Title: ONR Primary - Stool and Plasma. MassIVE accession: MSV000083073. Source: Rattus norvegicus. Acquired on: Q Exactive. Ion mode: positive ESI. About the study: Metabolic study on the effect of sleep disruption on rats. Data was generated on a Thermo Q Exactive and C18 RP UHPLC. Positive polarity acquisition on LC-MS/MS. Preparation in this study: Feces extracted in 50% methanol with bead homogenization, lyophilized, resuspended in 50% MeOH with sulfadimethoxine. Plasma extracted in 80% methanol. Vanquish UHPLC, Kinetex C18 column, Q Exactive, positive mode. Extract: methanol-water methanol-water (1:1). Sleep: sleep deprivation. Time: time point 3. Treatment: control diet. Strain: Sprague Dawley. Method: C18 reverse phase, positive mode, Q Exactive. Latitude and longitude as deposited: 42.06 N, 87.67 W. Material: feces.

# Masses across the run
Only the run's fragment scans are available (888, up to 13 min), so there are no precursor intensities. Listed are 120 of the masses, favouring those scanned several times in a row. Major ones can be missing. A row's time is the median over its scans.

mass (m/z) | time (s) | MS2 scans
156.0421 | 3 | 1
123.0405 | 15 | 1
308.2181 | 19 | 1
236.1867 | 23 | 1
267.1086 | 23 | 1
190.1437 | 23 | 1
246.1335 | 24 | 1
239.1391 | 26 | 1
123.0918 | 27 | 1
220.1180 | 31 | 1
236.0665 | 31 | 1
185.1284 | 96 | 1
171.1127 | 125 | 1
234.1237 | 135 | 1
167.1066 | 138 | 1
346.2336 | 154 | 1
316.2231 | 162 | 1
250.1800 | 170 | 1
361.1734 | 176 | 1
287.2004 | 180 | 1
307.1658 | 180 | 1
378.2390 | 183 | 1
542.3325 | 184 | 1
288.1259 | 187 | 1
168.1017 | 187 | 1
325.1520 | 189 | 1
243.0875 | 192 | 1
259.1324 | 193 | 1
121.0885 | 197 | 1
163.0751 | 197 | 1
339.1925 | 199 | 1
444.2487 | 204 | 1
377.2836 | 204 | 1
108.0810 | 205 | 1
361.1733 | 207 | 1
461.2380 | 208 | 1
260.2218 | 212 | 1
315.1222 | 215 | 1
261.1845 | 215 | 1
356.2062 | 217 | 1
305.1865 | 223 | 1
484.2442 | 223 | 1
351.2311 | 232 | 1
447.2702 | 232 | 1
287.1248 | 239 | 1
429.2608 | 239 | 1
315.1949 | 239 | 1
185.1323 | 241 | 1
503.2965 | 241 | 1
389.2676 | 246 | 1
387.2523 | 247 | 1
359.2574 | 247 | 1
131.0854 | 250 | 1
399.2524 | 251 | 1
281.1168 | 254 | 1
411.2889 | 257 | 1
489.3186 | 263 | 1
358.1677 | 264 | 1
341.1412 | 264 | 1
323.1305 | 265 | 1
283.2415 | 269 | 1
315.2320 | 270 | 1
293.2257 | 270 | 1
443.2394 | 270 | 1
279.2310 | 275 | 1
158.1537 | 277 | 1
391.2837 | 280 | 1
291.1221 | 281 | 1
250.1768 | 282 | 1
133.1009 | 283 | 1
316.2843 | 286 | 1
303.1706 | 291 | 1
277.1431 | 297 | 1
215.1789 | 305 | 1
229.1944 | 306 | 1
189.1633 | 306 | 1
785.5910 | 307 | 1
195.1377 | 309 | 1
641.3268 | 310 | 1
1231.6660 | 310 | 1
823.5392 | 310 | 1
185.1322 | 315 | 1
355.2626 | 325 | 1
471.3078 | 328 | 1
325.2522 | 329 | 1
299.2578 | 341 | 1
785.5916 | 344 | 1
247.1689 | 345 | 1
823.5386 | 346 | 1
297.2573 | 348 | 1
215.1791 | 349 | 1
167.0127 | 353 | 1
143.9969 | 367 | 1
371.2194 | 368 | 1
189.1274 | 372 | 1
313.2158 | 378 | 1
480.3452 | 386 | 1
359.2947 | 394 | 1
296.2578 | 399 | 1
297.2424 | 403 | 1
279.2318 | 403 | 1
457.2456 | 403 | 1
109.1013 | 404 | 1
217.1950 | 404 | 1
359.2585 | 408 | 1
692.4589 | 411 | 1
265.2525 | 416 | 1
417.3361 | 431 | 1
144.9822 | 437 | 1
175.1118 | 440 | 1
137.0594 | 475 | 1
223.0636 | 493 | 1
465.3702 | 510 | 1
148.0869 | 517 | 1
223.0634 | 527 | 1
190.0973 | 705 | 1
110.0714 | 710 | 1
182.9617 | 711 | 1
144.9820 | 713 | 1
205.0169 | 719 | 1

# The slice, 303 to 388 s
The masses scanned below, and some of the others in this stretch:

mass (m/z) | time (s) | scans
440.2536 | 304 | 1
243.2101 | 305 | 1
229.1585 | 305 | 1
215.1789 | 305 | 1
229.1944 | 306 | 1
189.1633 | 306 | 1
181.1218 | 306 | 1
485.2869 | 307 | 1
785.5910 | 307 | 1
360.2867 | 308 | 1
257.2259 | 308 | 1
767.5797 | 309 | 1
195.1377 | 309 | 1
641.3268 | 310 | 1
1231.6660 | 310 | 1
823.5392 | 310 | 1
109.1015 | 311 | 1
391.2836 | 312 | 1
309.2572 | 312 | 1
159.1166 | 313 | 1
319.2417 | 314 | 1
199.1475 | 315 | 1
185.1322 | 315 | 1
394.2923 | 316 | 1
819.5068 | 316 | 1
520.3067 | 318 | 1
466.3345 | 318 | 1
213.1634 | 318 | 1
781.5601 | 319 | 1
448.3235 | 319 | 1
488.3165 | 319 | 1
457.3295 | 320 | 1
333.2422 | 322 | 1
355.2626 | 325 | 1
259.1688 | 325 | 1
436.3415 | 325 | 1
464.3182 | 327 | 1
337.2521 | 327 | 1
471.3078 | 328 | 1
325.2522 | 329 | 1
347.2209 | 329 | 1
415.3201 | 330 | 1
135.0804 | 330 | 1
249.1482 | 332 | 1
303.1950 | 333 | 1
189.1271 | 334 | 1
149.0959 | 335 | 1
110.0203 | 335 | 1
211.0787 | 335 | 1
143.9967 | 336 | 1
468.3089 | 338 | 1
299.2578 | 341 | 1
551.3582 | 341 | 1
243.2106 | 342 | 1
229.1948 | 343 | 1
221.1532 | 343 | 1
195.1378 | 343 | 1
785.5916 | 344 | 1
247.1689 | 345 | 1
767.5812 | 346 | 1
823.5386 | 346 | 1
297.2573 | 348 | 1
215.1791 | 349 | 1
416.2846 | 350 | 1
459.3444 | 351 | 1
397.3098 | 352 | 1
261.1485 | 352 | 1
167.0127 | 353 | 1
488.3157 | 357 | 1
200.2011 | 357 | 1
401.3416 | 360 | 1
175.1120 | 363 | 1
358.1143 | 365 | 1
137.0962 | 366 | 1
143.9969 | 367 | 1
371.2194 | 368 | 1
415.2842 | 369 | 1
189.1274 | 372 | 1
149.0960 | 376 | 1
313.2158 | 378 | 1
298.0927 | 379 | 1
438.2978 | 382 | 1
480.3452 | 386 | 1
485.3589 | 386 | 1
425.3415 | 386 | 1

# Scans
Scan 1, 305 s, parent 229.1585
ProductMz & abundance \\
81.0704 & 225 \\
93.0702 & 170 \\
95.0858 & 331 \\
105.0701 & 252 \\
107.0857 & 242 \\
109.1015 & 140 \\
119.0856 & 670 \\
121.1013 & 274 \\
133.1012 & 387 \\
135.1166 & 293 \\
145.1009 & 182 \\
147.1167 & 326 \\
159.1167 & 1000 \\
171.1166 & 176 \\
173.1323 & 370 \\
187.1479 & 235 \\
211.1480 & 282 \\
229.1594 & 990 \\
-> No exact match. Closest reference: Sclareolide, CC1(C)CCCC2(C)C1CCC1(C)OC(=O)CC12 ([M+H-H2O]+ 233.1900), shifted by -4.0313 (-H4). (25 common, 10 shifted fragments) Ion formula C16H21O+. The scaffold is a hypothesis.
Annotated peaks: 229.1594: C16H21O+ (precursor); 211.1480: C16H19+; 187.1479: C14H19+; 173.1323: C13H17+; 171.1166: C13H15+; 159.1167: C12H15+; 147.1167: C11H15+; 145.1009: C11H13+; 135.1166: C10H15+; 133.1012: C10H13+; 121.1013: C9H13+; 119.0856: C9H11+; 109.1015: C8H13+; 107.0857: C8H11+; 105.0701: C8H9+; 95.0858: C7H11+; 93.0702: C7H9+; 81.0704: C6H9+

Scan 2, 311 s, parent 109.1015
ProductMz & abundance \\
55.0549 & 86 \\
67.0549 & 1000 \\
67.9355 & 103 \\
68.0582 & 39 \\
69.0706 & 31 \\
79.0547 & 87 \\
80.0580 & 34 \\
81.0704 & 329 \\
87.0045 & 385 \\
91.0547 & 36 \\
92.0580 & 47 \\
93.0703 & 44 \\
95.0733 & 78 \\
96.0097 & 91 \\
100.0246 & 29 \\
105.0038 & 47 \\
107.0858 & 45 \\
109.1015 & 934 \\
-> Ion formula C8H13+; adduct and structure open. Confidence 1.00.
Annotated peaks: 109.1015: C8H13+ (precursor); 93.0703: C7H9+; 81.0704: C6H9+; 79.0547: C6H7+; 67.0549: C5H7+; 55.0549: C4H7+

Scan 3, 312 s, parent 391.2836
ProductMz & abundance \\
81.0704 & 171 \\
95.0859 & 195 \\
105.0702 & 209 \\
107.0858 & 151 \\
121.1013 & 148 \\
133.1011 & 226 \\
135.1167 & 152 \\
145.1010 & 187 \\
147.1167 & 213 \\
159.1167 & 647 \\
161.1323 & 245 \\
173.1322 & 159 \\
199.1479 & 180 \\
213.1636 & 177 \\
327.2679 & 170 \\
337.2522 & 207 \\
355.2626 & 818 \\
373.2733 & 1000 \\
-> Likely formula C24H38O4 ([M+H]+, ion C24H39O4+). Confidence 0.81. Likely class: Steroids and steroid derivatives.
Candidates for C24H38O4 [M+H]+, with the chance of each: CC(CCC(=O)O)C1CCC2C3CC(=O)C4CC(O)CCC4(C)C3CCC12C, p=0.09; 3beta,7beta-Dihydroxychol-5-en-24-oic Acid, CC(CCC(=O)O)C1CCC2C3C(O)C=C4CC(O)CCC4(C)C3CCC12C, p=0.05; not listed, p=0.86
Annotated peaks: 373.2733: C24H37O3+; 355.2626: C24H35O2+; 337.2522: C24H33O+; 327.2679: C23H35O+; 213.1636: C16H21+; 199.1479: C15H19+; 173.1322: C13H17+; 161.1323: C12H17+; 159.1167: C12H15+; 147.1167: C11H15+; 145.1010: C11H13+; 135.1167: C10H15+; 133.1011: C10H13+; 121.1013: C9H13+; 107.0858: C8H11+; 105.0702: C8H9+; 95.0859: C7H11+; 81.0704: C6H9+

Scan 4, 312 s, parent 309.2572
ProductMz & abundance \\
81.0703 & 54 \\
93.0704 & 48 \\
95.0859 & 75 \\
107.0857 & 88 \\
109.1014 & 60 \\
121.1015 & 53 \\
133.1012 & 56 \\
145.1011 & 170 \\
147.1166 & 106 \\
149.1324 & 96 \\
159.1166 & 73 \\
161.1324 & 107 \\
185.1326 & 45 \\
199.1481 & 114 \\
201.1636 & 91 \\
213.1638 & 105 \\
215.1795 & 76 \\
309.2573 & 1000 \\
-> Ion formula C23H33+; adduct and structure open. Another ion of the same compound would help confirm this. Confidence 0.95.
Annotated peaks: 309.2573: C23H33+ (precursor); 215.1795: C16H23+; 213.1638: C16H21+; 201.1636: C15H21+; 199.1481: C15H19+; 185.1326: C14H17+; 161.1324: C12H17+; 159.1166: C12H15+; 149.1324: C11H17+; 147.1166: C11H15+; 145.1011: C11H13+; 133.1012: C10H13+; 121.1015: C9H13+; 109.1014: C8H13+; 107.0857: C8H11+; 95.0859: C7H11+; 93.0704: C7H9+; 81.0703: C6H9+

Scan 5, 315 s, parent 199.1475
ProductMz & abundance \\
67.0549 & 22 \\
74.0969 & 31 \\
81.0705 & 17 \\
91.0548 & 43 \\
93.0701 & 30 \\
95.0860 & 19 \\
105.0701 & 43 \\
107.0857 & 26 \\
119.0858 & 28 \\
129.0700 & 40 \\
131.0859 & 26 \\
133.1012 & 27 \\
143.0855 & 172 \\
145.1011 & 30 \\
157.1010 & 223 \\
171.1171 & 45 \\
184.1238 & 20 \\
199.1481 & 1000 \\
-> Ion formula C15H19+; adduct and structure open. May be an in-source fragment. Confidence 1.00.
Annotated peaks: 199.1481: C15H19+ (precursor); 171.1171: C13H15+; 157.1010: C12H13+; 145.1011: C11H13+; 143.0855: C11H11+; 133.1012: C10H13+; 131.0859: C10H11+; 129.0700: C10H9+; 119.0858: C9H11+; 107.0857: C8H11+; 105.0701: C8H9+; 95.0860: C7H11+; 93.0701: C7H9+; 91.0548: C7H7+; 81.0705: C6H9+; 67.0549: C5H7+

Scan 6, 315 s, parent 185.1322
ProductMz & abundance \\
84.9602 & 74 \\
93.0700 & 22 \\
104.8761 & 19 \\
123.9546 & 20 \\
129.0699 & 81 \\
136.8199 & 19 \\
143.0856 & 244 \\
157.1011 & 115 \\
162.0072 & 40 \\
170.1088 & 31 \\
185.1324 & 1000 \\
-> Ion formula C14H17+; adduct and structure open. Confidence 1.00.
Annotated peaks: 185.1324: C14H17+ (precursor); 170.1088: C13H14+•; 157.1011: C12H13+; 143.0856: C11H11+; 129.0699: C10H9+; 93.0700: C7H9+

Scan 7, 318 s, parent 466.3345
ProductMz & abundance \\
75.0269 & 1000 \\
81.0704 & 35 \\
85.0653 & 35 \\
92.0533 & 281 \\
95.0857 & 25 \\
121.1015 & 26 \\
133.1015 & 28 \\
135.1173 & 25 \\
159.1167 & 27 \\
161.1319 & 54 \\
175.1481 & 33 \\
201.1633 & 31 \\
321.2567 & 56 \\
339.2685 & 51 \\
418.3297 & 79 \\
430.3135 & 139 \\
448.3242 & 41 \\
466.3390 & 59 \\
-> [M+H]+ of C27H47NO3S; a weak lead is CSCCNC(=O)CCC(C)C1CCC2C3CCC4CC(O)CCC4(C)C3CC(O)C12C or something close to it. Confidence 0.52. Likely class: Steroids and steroid derivatives.
Candidates for C27H47NO3S [M+H]+, with the chance of each: CSCCNC(=O)CCC(C)C1CCC2C3CCC4CC(O)CCC4(C)C3CC(O)C12C, p=0.31; CSCCNC(=O)CCC(C)C1CCC2C3C(O)CC4CC(O)CCC4(C)C3CCC12C, p=0.19; not listed, p=0.50
Annotated peaks: 466.3390: C27H48NO3S+ (precursor); 448.3242: C27H46NO2S+; 430.3135: C27H44NOS+; 418.3297: C26H44NO3+; 339.2685: C24H35O+; 321.2567: C24H33+; 161.1319: C12H17+; 92.0533: C3H10NS+; 75.0269: C3H7S+

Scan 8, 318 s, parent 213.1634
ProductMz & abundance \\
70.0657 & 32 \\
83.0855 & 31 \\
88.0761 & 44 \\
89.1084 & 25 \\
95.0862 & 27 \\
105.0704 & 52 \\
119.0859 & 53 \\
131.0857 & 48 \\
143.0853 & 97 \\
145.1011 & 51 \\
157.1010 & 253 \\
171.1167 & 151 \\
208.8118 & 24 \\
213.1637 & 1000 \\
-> Level 4: C16H21+.
Annotated peaks: 213.1637: C16H21+ (precursor); 171.1167: C13H15+; 157.1010: C12H13+; 145.1011: C11H13+; 143.0853: C11H11+; 131.0857: C10H11+; 119.0859: C9H11+; 105.0704: C8H9+; 95.0862: C7H11+; 83.0855: C6H11+

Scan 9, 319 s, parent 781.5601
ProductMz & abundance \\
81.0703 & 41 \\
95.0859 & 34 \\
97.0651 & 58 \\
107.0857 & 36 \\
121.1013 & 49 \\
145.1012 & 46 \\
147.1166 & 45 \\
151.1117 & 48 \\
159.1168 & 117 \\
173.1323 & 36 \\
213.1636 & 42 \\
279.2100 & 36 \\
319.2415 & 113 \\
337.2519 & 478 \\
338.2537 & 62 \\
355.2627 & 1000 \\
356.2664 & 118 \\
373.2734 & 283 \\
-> Ion formula C48H77O8+; adduct and structure open. Confidence 1.00. Likely class: Steroids and steroid derivatives.
Annotated peaks: 373.2734: C24H37O3+; 355.2627: C24H35O2+; 337.2519: C24H33O+; 319.2415: C24H31+; 213.1636: C16H21+; 159.1168: C12H15+; 151.1117: C10H15O+; 147.1166: C11H15+; 145.1012: C11H13+; 121.1013: C9H13+; 97.0651: C6H9O+; 81.0703: C6H9+

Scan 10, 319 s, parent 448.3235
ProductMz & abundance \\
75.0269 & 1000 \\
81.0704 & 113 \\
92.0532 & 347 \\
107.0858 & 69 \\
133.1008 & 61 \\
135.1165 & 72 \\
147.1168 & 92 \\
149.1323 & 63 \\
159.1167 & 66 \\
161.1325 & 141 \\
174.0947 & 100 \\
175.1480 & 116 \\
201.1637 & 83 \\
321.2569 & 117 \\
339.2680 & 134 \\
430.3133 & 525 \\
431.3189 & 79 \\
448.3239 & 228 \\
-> Comes out with scan 7, and the two masses fit one molecule, C27H47NO3S, as [M+H]+ there and [M+H-H2O]+ here. The ion is then C27H46NO2S+.
Annotated peaks: 448.3239: C27H46NO2S+ (precursor); 430.3133: C27H44NOS+; 339.2680: C24H35O+; 321.2569: C24H33+; 201.1637: C15H21+; 175.1480: C13H19+; 174.0947: C8H16NOS+; 161.1325: C12H17+; 159.1167: C12H15+; 149.1323: C11H17+; 147.1168: C11H15+; 135.1165: C10H15+; 133.1008: C10H13+; 107.0858: C8H11+; 92.0532: C3H10NS+; 81.0704: C6H9+; 75.0269: C3H7S+

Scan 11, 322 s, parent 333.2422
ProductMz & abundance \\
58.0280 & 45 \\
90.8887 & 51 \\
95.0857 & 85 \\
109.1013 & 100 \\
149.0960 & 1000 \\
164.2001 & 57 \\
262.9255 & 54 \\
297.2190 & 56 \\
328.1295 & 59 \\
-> Ion formula C21H33O3+; adduct and structure open. Confidence 1.00.
Candidates for C21H32O3 [M+H]+, with the chance of each: C=C1CC23CCC4C(C)(C(=O)O)CCCC4(C)C2CCC1(OC)C3, p=0.14; COC(=O)C1(C)CCCC2(C)C3=C(CCC12)C(C(C)C)=C(O)CC3, p=0.04; COC1CC2C(=CCC3C(C)(C(=O)O)CCCC23C)C=C1C(C)C, p=0.04; not listed, p=0.78
Annotated peaks: 149.0960: C10H13O+; 109.1013: C8H13+; 95.0857: C7H11+

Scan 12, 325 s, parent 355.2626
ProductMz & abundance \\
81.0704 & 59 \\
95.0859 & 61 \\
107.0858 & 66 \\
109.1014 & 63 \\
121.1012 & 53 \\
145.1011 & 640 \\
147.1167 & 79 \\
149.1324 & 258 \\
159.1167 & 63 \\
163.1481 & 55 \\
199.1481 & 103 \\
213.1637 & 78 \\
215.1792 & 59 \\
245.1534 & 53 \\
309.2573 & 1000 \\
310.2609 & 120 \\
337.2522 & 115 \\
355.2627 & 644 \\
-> Ion formula C24H35O2+; adduct and structure open. Confidence 1.00. Likely class: Steroids and steroid derivatives.
Annotated peaks: 355.2627: C24H35O2+ (precursor); 337.2522: C24H33O+; 309.2573: C23H33+; 245.1534: C16H21O2+; 215.1792: C16H23+; 213.1637: C16H21+; 199.1481: C15H19+; 163.1481: C12H19+; 159.1167: C12H15+; 149.1324: C11H17+; 147.1167: C11H15+; 145.1011: C11H13+; 121.1012: C9H13+; 109.1014: C8H13+; 107.0858: C8H11+; 95.0859: C7H11+; 81.0704: C6H9+

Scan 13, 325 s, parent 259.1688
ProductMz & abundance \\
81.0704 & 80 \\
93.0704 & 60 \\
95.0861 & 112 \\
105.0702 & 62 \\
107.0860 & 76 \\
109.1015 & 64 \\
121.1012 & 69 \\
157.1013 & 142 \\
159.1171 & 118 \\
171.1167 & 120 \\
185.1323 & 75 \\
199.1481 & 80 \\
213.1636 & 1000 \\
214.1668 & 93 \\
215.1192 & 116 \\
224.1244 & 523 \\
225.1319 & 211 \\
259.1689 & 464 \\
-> Ion formula C17H23O2+; adduct and structure open. Confidence 1.00.
Annotated peaks: 259.1689: C17H23O2+ (precursor); 213.1636: C16H21+; 199.1481: C15H19+; 185.1323: C14H17+; 171.1167: C13H15+; 159.1171: C12H15+; 157.1013: C12H13+; 121.1012: C9H13+; 109.1015: C8H13+; 107.0860: C8H11+; 105.0702: C8H9+; 95.0861: C7H11+; 93.0704: C7H9+; 81.0704: C6H9+

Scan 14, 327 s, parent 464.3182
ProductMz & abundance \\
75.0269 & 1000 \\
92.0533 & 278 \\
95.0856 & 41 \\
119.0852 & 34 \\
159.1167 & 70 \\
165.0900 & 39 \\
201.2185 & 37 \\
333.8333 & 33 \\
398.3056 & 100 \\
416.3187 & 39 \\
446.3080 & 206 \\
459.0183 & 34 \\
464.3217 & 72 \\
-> Likely formula C27H45NO3S ([M+H]+, ion C27H46NO3S+). Confidence 0.94. Likely class: Steroids and steroid derivatives.
Candidates for C27H45NO3S [M+H]+, with the chance of each: CSCCNC(=O)CCC(C)C1CCC2C3C(=O)CC4CC(O)CCC4(C)C3CCC12C (in silico), p=0.15; not listed, p=0.85
Annotated peaks: 464.3217: C27H46NO3S+ (precursor); 446.3080: C27H44NO2S+; 398.3056: C26H40NO2+; 159.1167: C12H15+; 95.0856: C7H11+; 92.0533: C3H10NS+; 75.0269: C3H7S+

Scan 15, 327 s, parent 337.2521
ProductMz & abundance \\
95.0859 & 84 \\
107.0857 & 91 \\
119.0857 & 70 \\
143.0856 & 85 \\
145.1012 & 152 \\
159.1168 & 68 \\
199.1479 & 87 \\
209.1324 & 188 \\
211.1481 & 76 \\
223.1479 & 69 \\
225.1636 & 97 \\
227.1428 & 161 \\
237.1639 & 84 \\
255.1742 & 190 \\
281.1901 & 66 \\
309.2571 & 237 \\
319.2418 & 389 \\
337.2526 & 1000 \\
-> Ion formula C24H33O+; adduct and structure open. Confidence 0.90.
Annotated peaks: 337.2526: C24H33O+ (precursor); 319.2418: C24H31+; 309.2571: C23H33+; 281.1901: C20H25O+; 255.1742: C18H23O+; 237.1639: C18H21+; 227.1428: C16H19O+; 225.1636: C17H21+; 223.1479: C17H19+; 211.1481: C16H19+; 209.1324: C16H17+; 199.1479: C15H19+; 159.1168: C12H15+; 145.1012: C11H13+; 143.0856: C11H11+; 119.0857: C9H11+; 107.0857: C8H11+; 95.0859: C7H11+

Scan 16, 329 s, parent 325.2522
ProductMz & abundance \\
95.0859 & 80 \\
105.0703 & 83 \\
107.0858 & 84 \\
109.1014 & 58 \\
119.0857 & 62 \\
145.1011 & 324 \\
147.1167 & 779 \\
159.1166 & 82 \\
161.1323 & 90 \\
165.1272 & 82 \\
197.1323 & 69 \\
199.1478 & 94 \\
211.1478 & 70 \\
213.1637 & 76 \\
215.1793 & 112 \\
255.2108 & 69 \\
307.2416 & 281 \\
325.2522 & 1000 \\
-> Ion formula C23H33O+; adduct and structure open. Confidence 0.99.
Annotated peaks: 325.2522: C23H33O+ (precursor); 307.2416: C23H31+; 255.2108: C19H27+; 215.1793: C16H23+; 213.1637: C16H21+; 211.1478: C16H19+; 199.1478: C15H19+; 197.1323: C15H17+; 165.1272: C11H17O+; 161.1323: C12H17+; 159.1166: C12H15+; 147.1167: C11H15+; 145.1011: C11H13+; 119.0857: C9H11+; 109.1014: C8H13+; 107.0858: C8H11+; 105.0703: C8H9+; 95.0859: C7H11+

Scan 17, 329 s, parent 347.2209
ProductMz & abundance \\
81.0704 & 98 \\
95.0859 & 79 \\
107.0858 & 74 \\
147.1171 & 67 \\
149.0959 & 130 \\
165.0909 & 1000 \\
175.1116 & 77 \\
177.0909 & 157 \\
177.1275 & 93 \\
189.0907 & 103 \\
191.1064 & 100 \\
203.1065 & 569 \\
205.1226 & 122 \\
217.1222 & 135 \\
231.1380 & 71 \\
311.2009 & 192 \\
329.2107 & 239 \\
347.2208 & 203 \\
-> Likely formula C21H30O4 ([M+H]+, ion C21H31O4+). Confidence 0.96.
Candidates for C21H30O4 [M+H]+, with the chance of each: Cc1c(C)c2c(c(C)c1O)C=CC(C)(CCCC(C)CCC(=O)O)O2 (in silico), p=0.13; not listed, p=0.87
Annotated peaks: 347.2208: C21H31O4+ (precursor); 329.2107: C21H29O3+; 311.2009: C21H27O2+; 231.1380: C15H19O2+; 217.1222: C14H17O2+; 205.1226: C13H17O2+; 203.1065: C13H15O2+; 191.1064: C12H15O2+; 189.0907: C12H13O2+; 177.1275: C12H17O+; 177.0909: C11H13O2+; 175.1116: C12H15O+; 165.0909: C10H13O2+; 149.0959: C10H13O+; 147.1171: C11H15+; 107.0858: C8H11+; 95.0859: C7H11+; 81.0704: C6H9+

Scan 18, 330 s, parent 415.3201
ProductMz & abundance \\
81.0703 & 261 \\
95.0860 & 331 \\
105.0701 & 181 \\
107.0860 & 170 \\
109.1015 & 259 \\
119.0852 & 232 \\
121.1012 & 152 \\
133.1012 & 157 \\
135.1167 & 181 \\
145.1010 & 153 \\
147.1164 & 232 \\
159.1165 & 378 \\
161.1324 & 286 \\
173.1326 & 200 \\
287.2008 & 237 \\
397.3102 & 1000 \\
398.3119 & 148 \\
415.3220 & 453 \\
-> Ion formula C27H43O3+; adduct and structure open. Confidence 1.00. Likely class: Steroids and steroid derivatives.
Annotated peaks: 415.3220: C27H43O3+ (precursor); 397.3102: C27H41O2+; 287.2008: C19H27O2+; 173.1326: C13H17+; 161.1324: C12H17+; 159.1165: C12H15+; 147.1164: C11H15+; 145.1010: C11H13+; 135.1167: C10H15+; 133.1012: C10H13+; 121.1012: C9H13+; 119.0852: C9H11+; 109.1015: C8H13+; 107.0860: C8H11+; 105.0701: C8H9+; 95.0860: C7H11+; 81.0703: C6H9+

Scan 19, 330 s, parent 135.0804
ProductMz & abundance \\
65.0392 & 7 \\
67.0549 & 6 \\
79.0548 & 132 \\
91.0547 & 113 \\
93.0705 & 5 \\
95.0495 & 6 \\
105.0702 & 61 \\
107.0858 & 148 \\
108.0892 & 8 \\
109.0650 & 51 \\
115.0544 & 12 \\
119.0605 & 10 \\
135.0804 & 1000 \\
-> Ion formula C9H11O+; adduct and structure open. May be an in-source fragment. Confidence 1.00.
Annotated peaks: 135.0804: C9H11O+ (precursor); 109.0650: C7H9O+; 107.0858: C8H11+; 105.0702: C8H9+; 91.0547: C7H7+; 79.0548: C6H7+; 67.0549: C5H7+; 65.0392: C5H5+

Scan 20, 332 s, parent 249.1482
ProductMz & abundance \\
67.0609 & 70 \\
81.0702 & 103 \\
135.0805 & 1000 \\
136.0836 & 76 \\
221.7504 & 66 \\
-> Ion formula C15H21O3+; adduct and structure open. Confidence 0.99.
Candidates for C15H20O3 [M+H]+, with the chance of each: Cc1ccc2c(c1C)OC(C)(CCC(=O)O)CC2, p=0.19; not listed, p=0.81
Annotated peaks: 135.0805: C9H11O+; 81.0702: C6H9+

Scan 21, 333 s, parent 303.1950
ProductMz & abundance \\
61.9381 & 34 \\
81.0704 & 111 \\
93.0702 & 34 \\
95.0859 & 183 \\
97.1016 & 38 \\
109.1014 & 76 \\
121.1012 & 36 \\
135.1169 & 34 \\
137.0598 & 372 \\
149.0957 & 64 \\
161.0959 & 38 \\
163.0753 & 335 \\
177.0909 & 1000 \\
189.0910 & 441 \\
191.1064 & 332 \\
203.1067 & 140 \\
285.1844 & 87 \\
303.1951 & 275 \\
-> Ion formula C19H27O3+; adduct and structure open. Confidence 1.00. Likely class: Steroids and steroid derivatives.
Annotated peaks: 303.1951: C19H27O3+ (precursor); 285.1844: C19H25O2+; 203.1067: C13H15O2+; 191.1064: C12H15O2+; 189.0910: C12H13O2+; 177.0909: C11H13O2+; 163.0753: C10H11O2+; 149.0957: C10H13O+; 137.0598: C8H9O2+; 109.1014: C8H13+; 95.0859: C7H11+; 81.0704: C6H9+

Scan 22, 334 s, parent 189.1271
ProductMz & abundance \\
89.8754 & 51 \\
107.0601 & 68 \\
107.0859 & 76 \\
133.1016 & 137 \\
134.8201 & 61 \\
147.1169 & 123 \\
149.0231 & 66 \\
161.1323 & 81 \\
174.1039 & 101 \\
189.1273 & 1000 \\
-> Ion formula C13H17O+; adduct and structure open. Confidence 0.90.
Candidates for C13H16O [M+H]+, with the chance of each: 3-ethyl-6-methyl-3,8a-dihydro-2H-azulen-1-one, CCC1CC(=O)C2C=CC(C)=CC=C12, p=0.22; 3-ethyl-8a-methyl-2,3-dihydroazulen-1-one, CCC1CC(=O)C2(C)C=CC=CC=C12, p=0.13; 6,7,8-trimethyl-3,4-dihydro-1H-naphthalen-2-one, Cc1cc2c(c(C)c1C)CC(=O)CC2, p=0.07; not listed, p=0.58
Annotated peaks: 189.1273: C13H17O+ (precursor); 174.1039: C12H14O+•; 161.1323: C12H17+; 147.1169: C11H15+; 133.1016: C10H13+; 107.0859: C8H11+

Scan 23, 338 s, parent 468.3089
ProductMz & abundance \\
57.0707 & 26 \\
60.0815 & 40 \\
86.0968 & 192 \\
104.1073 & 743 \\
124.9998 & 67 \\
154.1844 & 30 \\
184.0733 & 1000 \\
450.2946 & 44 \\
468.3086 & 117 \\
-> LPC 14:0, C22H46NO7P, [M+H]+; lysophosphatidylcholine by its class-specific fragments. Branching and the place of the chain on the backbone are not determined.
Annotated peaks: 468.3086: C22H47NO7P+ (precursor); 184.0733: C5H15NO4P+; 124.9998: C2H6O4P+; 104.1073: C5H14NO+; 86.0968: C5H12N+

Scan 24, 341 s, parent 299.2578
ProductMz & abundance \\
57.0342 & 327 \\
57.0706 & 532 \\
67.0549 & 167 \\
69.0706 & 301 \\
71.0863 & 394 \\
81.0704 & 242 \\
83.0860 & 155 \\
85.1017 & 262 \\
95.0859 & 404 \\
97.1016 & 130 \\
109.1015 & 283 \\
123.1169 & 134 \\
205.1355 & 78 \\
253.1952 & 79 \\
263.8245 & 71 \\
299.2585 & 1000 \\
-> Ion formula C18H35O3+; adduct and structure open. Confidence 1.00. Likely class: Glycerolipids.
Annotated peaks: 299.2585: C18H35O3+ (precursor); 123.1169: C9H15+; 109.1015: C8H13+; 97.1016: C7H13+; 95.0859: C7H11+; 85.1017: C6H13+; 83.0860: C6H11+; 81.0704: C6H9+; 71.0863: C5H11+; 69.0706: C5H9+; 67.0549: C5H7+; 57.0706: C4H9+; 57.0342: C3H5O+

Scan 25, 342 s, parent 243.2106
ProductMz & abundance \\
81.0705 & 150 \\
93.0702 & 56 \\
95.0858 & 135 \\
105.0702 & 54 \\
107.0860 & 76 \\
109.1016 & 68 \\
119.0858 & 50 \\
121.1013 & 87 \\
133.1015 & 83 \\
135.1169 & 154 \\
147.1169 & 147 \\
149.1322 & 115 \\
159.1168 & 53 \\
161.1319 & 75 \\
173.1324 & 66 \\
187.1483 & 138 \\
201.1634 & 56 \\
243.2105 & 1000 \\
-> Ion formula C18H27+; adduct and structure open. Confidence 1.00.
Annotated peaks: 243.2105: C18H27+ (precursor); 201.1634: C15H21+; 187.1483: C14H19+; 173.1324: C13H17+; 161.1319: C12H17+; 159.1168: C12H15+; 149.1322: C11H17+; 147.1169: C11H15+; 135.1169: C10H15+; 133.1015: C10H13+; 121.1013: C9H13+; 119.0858: C9H11+; 109.1016: C8H13+; 107.0860: C8H11+; 105.0702: C8H9+; 95.0858: C7H11+; 93.0702: C7H9+; 81.0705: C6H9+

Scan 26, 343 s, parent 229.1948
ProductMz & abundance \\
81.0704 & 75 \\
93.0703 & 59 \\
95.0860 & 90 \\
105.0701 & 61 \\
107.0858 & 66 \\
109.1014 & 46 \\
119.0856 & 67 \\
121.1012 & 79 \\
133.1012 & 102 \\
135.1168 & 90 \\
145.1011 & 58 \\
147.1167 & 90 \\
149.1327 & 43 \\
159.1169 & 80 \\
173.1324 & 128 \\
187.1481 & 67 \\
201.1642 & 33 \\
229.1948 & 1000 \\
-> Ion formula C17H25+; adduct and structure open. Confidence 0.99.
Annotated peaks: 229.1948: C17H25+ (precursor); 201.1642: C15H21+; 187.1481: C14H19+; 173.1324: C13H17+; 159.1169: C12H15+; 149.1327: C11H17+; 147.1167: C11H15+; 145.1011: C11H13+; 135.1168: C10H15+; 133.1012: C10H13+; 121.1012: C9H13+; 119.0856: C9H11+; 109.1014: C8H13+; 107.0858: C8H11+; 105.0701: C8H9+; 95.0860: C7H11+; 93.0703: C7H9+; 81.0704: C6H9+

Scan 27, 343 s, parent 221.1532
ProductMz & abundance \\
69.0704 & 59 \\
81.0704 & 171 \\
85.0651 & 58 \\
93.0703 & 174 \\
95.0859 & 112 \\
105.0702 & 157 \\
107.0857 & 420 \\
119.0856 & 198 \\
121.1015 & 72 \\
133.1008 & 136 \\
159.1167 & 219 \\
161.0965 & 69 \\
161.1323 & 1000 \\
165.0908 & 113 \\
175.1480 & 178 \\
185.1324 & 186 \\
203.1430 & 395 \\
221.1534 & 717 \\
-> Likely formula C14H20O2 ([M+H]+, ion C14H21O2+). Confidence 0.86.
Annotated peaks: 221.1534: C14H21O2+ (precursor); 203.1430: C14H19O+; 185.1324: C14H17+; 175.1480: C13H19+; 165.0908: C10H13O2+; 161.1323: C12H17+; 161.0965: C11H13O+; 159.1167: C12H15+; 133.1008: C10H13+; 121.1015: C9H13+; 119.0856: C9H11+; 107.0857: C8H11+; 105.0702: C8H9+; 95.0859: C7H11+; 93.0703: C7H9+; 85.0651: C5H9O+; 81.0704: C6H9+; 69.0704: C5H9+

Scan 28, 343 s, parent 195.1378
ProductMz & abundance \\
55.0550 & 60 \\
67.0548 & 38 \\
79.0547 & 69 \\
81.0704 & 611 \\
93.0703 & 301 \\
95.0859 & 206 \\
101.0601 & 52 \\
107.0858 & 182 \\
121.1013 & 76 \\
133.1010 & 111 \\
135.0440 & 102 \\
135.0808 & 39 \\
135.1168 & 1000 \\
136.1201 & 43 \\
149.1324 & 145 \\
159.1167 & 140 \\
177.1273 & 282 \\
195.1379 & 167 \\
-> Likely formula C12H18O2 ([M+H]+, ion C12H19O2+). Confidence 0.94. Likely class: Lactones.
Annotated peaks: 195.1379: C12H19O2+ (precursor); 177.1273: C12H17O+; 159.1167: C12H15+; 149.1324: C11H17+; 135.1168: C10H15+; 133.1010: C10H13+; 121.1013: C9H13+; 107.0858: C8H11+; 101.0601: C5H9O2+; 95.0859: C7H11+; 93.0703: C7H9+; 81.0704: C6H9+; 79.0547: C6H7+; 55.0550: C4H7+

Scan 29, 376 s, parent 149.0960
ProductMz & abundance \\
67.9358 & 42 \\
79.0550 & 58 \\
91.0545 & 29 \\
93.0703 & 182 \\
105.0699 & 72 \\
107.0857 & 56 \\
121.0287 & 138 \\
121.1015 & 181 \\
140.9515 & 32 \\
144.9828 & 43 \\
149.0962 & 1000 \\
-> Ion formula C10H13O+; adduct and structure open. Confidence 1.00.
Annotated peaks: 149.0962: C10H13O+ (precursor); 121.1015: C9H13+; 107.0857: C8H11+; 105.0699: C8H9+; 93.0703: C7H9+; 91.0545: C7H7+; 79.0550: C6H7+

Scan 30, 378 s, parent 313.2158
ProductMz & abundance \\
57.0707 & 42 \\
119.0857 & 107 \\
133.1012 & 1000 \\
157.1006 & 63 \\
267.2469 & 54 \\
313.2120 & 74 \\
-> Ion formula C21H29O2+; adduct and structure open. Confidence 0.98.
Candidates, with the chance of each: CC1=C(c2c(C)cc(C)cc2C)C(=O)CC(CC2CCOC2)C1 as [M+H]+, p=0.07; CCCCCc1cc(O)c2c(c1)OC1(C)C=CC(=C(C)C)C2C1 as [M+H]+, p=0.05; 8-Hydroxy-delta-9-THC, CCCCCc1cc(O)c2c(c1)OC(C)(C)C1CC(O)C(C)=CC21 as [M+H-H2O]+, p=0.05; not listed, p=0.83
Annotated peaks: 157.1006: C12H13+; 133.1012: C10H13+; 119.0857: C9H11+; 57.0707: C4H9+

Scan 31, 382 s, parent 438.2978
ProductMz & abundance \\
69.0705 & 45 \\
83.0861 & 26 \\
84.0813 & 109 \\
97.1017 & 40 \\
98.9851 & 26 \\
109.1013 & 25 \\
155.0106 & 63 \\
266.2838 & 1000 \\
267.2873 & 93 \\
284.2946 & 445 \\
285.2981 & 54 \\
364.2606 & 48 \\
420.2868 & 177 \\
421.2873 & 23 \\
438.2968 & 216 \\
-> LPE O-16:1, C21H44NO6P, [M+H]+ (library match). Compound class: ether lysophosphatidylethanolamine.
Annotated peaks: 438.2968: C21H45NO6P+ (precursor); 420.2868: C21H43NO5P+; 364.2606: C18H39NO4P+; 284.2946: C18H38NO+; 266.2838: C18H36N+; 155.0106: C3H8O5P+; 98.9851: H4O4P+; 97.1017: C7H13+; 84.0813: C5H10N+; 83.0861: C6H11+

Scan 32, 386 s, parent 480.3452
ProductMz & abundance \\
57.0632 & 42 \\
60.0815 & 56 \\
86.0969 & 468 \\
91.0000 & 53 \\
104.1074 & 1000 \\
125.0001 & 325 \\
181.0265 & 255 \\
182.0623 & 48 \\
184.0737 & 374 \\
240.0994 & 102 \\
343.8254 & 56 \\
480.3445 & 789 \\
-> Likely formula C24H50NO6P ([M+H]+, ion C24H51NO6P+). Confidence 0.96. Likely class: Glycerophospholipids.
Annotated peaks: 480.3445: C24H51NO6P+ (precursor); 240.0994: C8H19NO5P+; 184.0737: C5H15NO4P+; 181.0265: C5H10O5P+; 125.0001: C2H6O4P+; 104.1074: C5H14NO+; 86.0969: C5H12N+; 60.0815: C3H10N+

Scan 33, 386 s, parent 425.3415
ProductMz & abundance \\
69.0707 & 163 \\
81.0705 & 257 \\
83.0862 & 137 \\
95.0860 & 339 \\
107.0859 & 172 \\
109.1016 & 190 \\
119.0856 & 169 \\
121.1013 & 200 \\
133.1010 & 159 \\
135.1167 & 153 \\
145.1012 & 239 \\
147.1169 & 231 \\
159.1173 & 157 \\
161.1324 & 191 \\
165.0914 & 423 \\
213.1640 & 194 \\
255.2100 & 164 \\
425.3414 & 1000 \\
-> Likely formula C29H44O2 ([M+H]+, ion C29H45O2+). Confidence 0.81. Likely class: Prenol lipids.
Candidates, with the chance of each: alpha-Tocotrienol, CC(C)=CCCC(C)=CCCC(C)=CCCC1(C)CCc2c(C)c(O)c(C)c(C)c2O1 as [M+H]+, p=0.50; C=C(CCC=C(C)CCC=C(C)CCC=C(C)C)CCc1c(C)c(O)c(C)c(C)c1O as [M+H]+, p=0.07; CC(C)=CCCC(C)=CCCC(C)=CCCC(C)(O)CCc1c(C)c(O)c(C)c(C)c1O as [M+H-H2O]+, p=0.05; C=CC(=C(C)CCC=C(C)CCCC(C)C)C1(C)CCc2c(C)c(O)c(C)c(C)c2O1 as [M+H]+, p=0.04; CC(C)=CCCC(C)=CCCC(C)=CCCC(C)(O)CCc1c(C)c(C)c(O)c(O)c1C as [M+H-H2O]+, p=0.04; not listed, p=0.30
Annotated peaks: 425.3414: C29H45O2+ (precursor); 255.2100: C19H27+; 213.1640: C16H21+; 165.0914: C10H13O2+; 161.1324: C12H17+; 159.1173: C12H15+; 147.1169: C11H15+; 145.1012: C11H13+; 135.1167: C10H15+; 133.1010: C10H13+; 121.1013: C9H13+; 119.0856: C9H11+; 109.1016: C8H13+; 107.0859: C8H11+; 95.0860: C7H11+; 83.0862: C6H11+; 81.0705: C6H9+; 69.0707: C5H9+

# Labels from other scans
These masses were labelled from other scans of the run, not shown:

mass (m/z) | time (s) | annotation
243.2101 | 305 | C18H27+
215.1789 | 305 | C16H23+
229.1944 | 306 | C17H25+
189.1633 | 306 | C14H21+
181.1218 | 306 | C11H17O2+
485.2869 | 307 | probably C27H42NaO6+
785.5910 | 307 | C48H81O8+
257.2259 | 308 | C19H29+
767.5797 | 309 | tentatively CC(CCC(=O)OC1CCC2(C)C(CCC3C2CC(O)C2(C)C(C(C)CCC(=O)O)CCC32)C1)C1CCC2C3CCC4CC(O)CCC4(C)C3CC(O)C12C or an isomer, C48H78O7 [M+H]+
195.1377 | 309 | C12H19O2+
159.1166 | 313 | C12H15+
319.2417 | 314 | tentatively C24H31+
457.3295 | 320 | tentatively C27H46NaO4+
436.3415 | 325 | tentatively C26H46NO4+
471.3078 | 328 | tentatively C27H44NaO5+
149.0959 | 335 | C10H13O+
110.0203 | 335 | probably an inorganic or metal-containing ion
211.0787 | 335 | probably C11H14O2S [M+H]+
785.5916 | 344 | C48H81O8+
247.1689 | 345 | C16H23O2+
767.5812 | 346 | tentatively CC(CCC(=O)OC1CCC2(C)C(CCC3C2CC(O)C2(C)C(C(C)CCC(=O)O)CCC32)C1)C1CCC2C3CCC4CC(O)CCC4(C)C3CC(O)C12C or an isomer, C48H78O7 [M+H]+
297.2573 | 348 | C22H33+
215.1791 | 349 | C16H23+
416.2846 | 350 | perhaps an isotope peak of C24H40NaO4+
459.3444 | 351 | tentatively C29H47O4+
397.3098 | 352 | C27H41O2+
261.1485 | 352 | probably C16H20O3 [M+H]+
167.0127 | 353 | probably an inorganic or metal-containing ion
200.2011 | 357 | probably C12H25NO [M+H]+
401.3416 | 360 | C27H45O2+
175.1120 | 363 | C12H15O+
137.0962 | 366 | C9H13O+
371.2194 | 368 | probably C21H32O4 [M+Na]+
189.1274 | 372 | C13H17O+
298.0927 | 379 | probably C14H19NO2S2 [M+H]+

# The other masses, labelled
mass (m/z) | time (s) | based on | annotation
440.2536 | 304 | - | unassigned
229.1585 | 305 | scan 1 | C16H21O+
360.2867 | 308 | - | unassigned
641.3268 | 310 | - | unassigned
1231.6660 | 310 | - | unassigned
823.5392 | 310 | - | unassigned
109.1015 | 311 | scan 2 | C8H13+
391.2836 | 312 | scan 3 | probably C24H38O4 [M+H]+
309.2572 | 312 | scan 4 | probably C23H33+
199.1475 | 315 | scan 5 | C15H19+
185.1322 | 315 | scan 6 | C14H17+
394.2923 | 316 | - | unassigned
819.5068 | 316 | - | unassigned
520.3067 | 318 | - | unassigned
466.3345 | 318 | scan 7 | tentatively CSCCNC(=O)CCC(C)C1CCC2C3CCC4CC(O)CCC4(C)C3CC(O)C12C or an isomer, C27H47NO3S [M+H]+
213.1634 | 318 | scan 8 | C16H21+
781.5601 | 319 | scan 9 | C48H77O8+
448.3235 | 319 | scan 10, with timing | probably [M+H-H2O]+ of the molecule that gives 466.3345 (C27H47NO3S)
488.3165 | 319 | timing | probably [M+Na]+ of the molecule that gives 466.3345 (C27H47NO3S)
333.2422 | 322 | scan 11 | C21H33O3+
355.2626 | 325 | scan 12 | C24H35O2+
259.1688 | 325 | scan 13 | C17H23O2+
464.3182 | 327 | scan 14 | probably C27H45NO3S [M+H]+
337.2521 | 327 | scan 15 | C24H33O+
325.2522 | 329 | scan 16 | C23H33O+
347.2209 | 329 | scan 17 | probably C21H30O4 [M+H]+
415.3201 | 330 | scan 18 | C27H43O3+
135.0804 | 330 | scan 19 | C9H11O+
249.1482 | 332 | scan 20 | C15H21O3+
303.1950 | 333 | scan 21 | C19H27O3+
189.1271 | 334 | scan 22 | C13H17O+
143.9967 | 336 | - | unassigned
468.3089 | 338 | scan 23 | LPC 14:0, C22H46NO7P [M+H]+
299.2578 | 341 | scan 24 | C18H35O3+
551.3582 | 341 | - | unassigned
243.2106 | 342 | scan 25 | C18H27+
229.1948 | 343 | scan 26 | C17H25+
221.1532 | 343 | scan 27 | probably C14H20O2 [M+H]+
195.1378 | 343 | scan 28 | probably C12H18O2 [M+H]+
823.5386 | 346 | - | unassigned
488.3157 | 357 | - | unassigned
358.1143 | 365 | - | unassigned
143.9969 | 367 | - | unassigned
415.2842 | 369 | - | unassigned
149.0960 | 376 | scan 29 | C10H13O+
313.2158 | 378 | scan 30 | C21H29O2+
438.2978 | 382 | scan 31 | putatively LPE O-16:1, C21H44NO6P [M+H]+
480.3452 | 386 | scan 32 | probably C24H50NO6P [M+H]+
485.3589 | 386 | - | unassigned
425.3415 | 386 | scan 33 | probably C29H44O2 [M+H]+

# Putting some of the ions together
- At 318 s, 3 masses probably come from one molecule, tentatively CSCCNC(=O)CCC(C)C1CCC2C3CCC4CC(O)CCC4(C)C3CC(O)C12C or an isomer (C27H47NO3S): 466.3345 [M+H]+, 488.3165 [M+Na]+ and 448.3235 [M+H-H2O]+.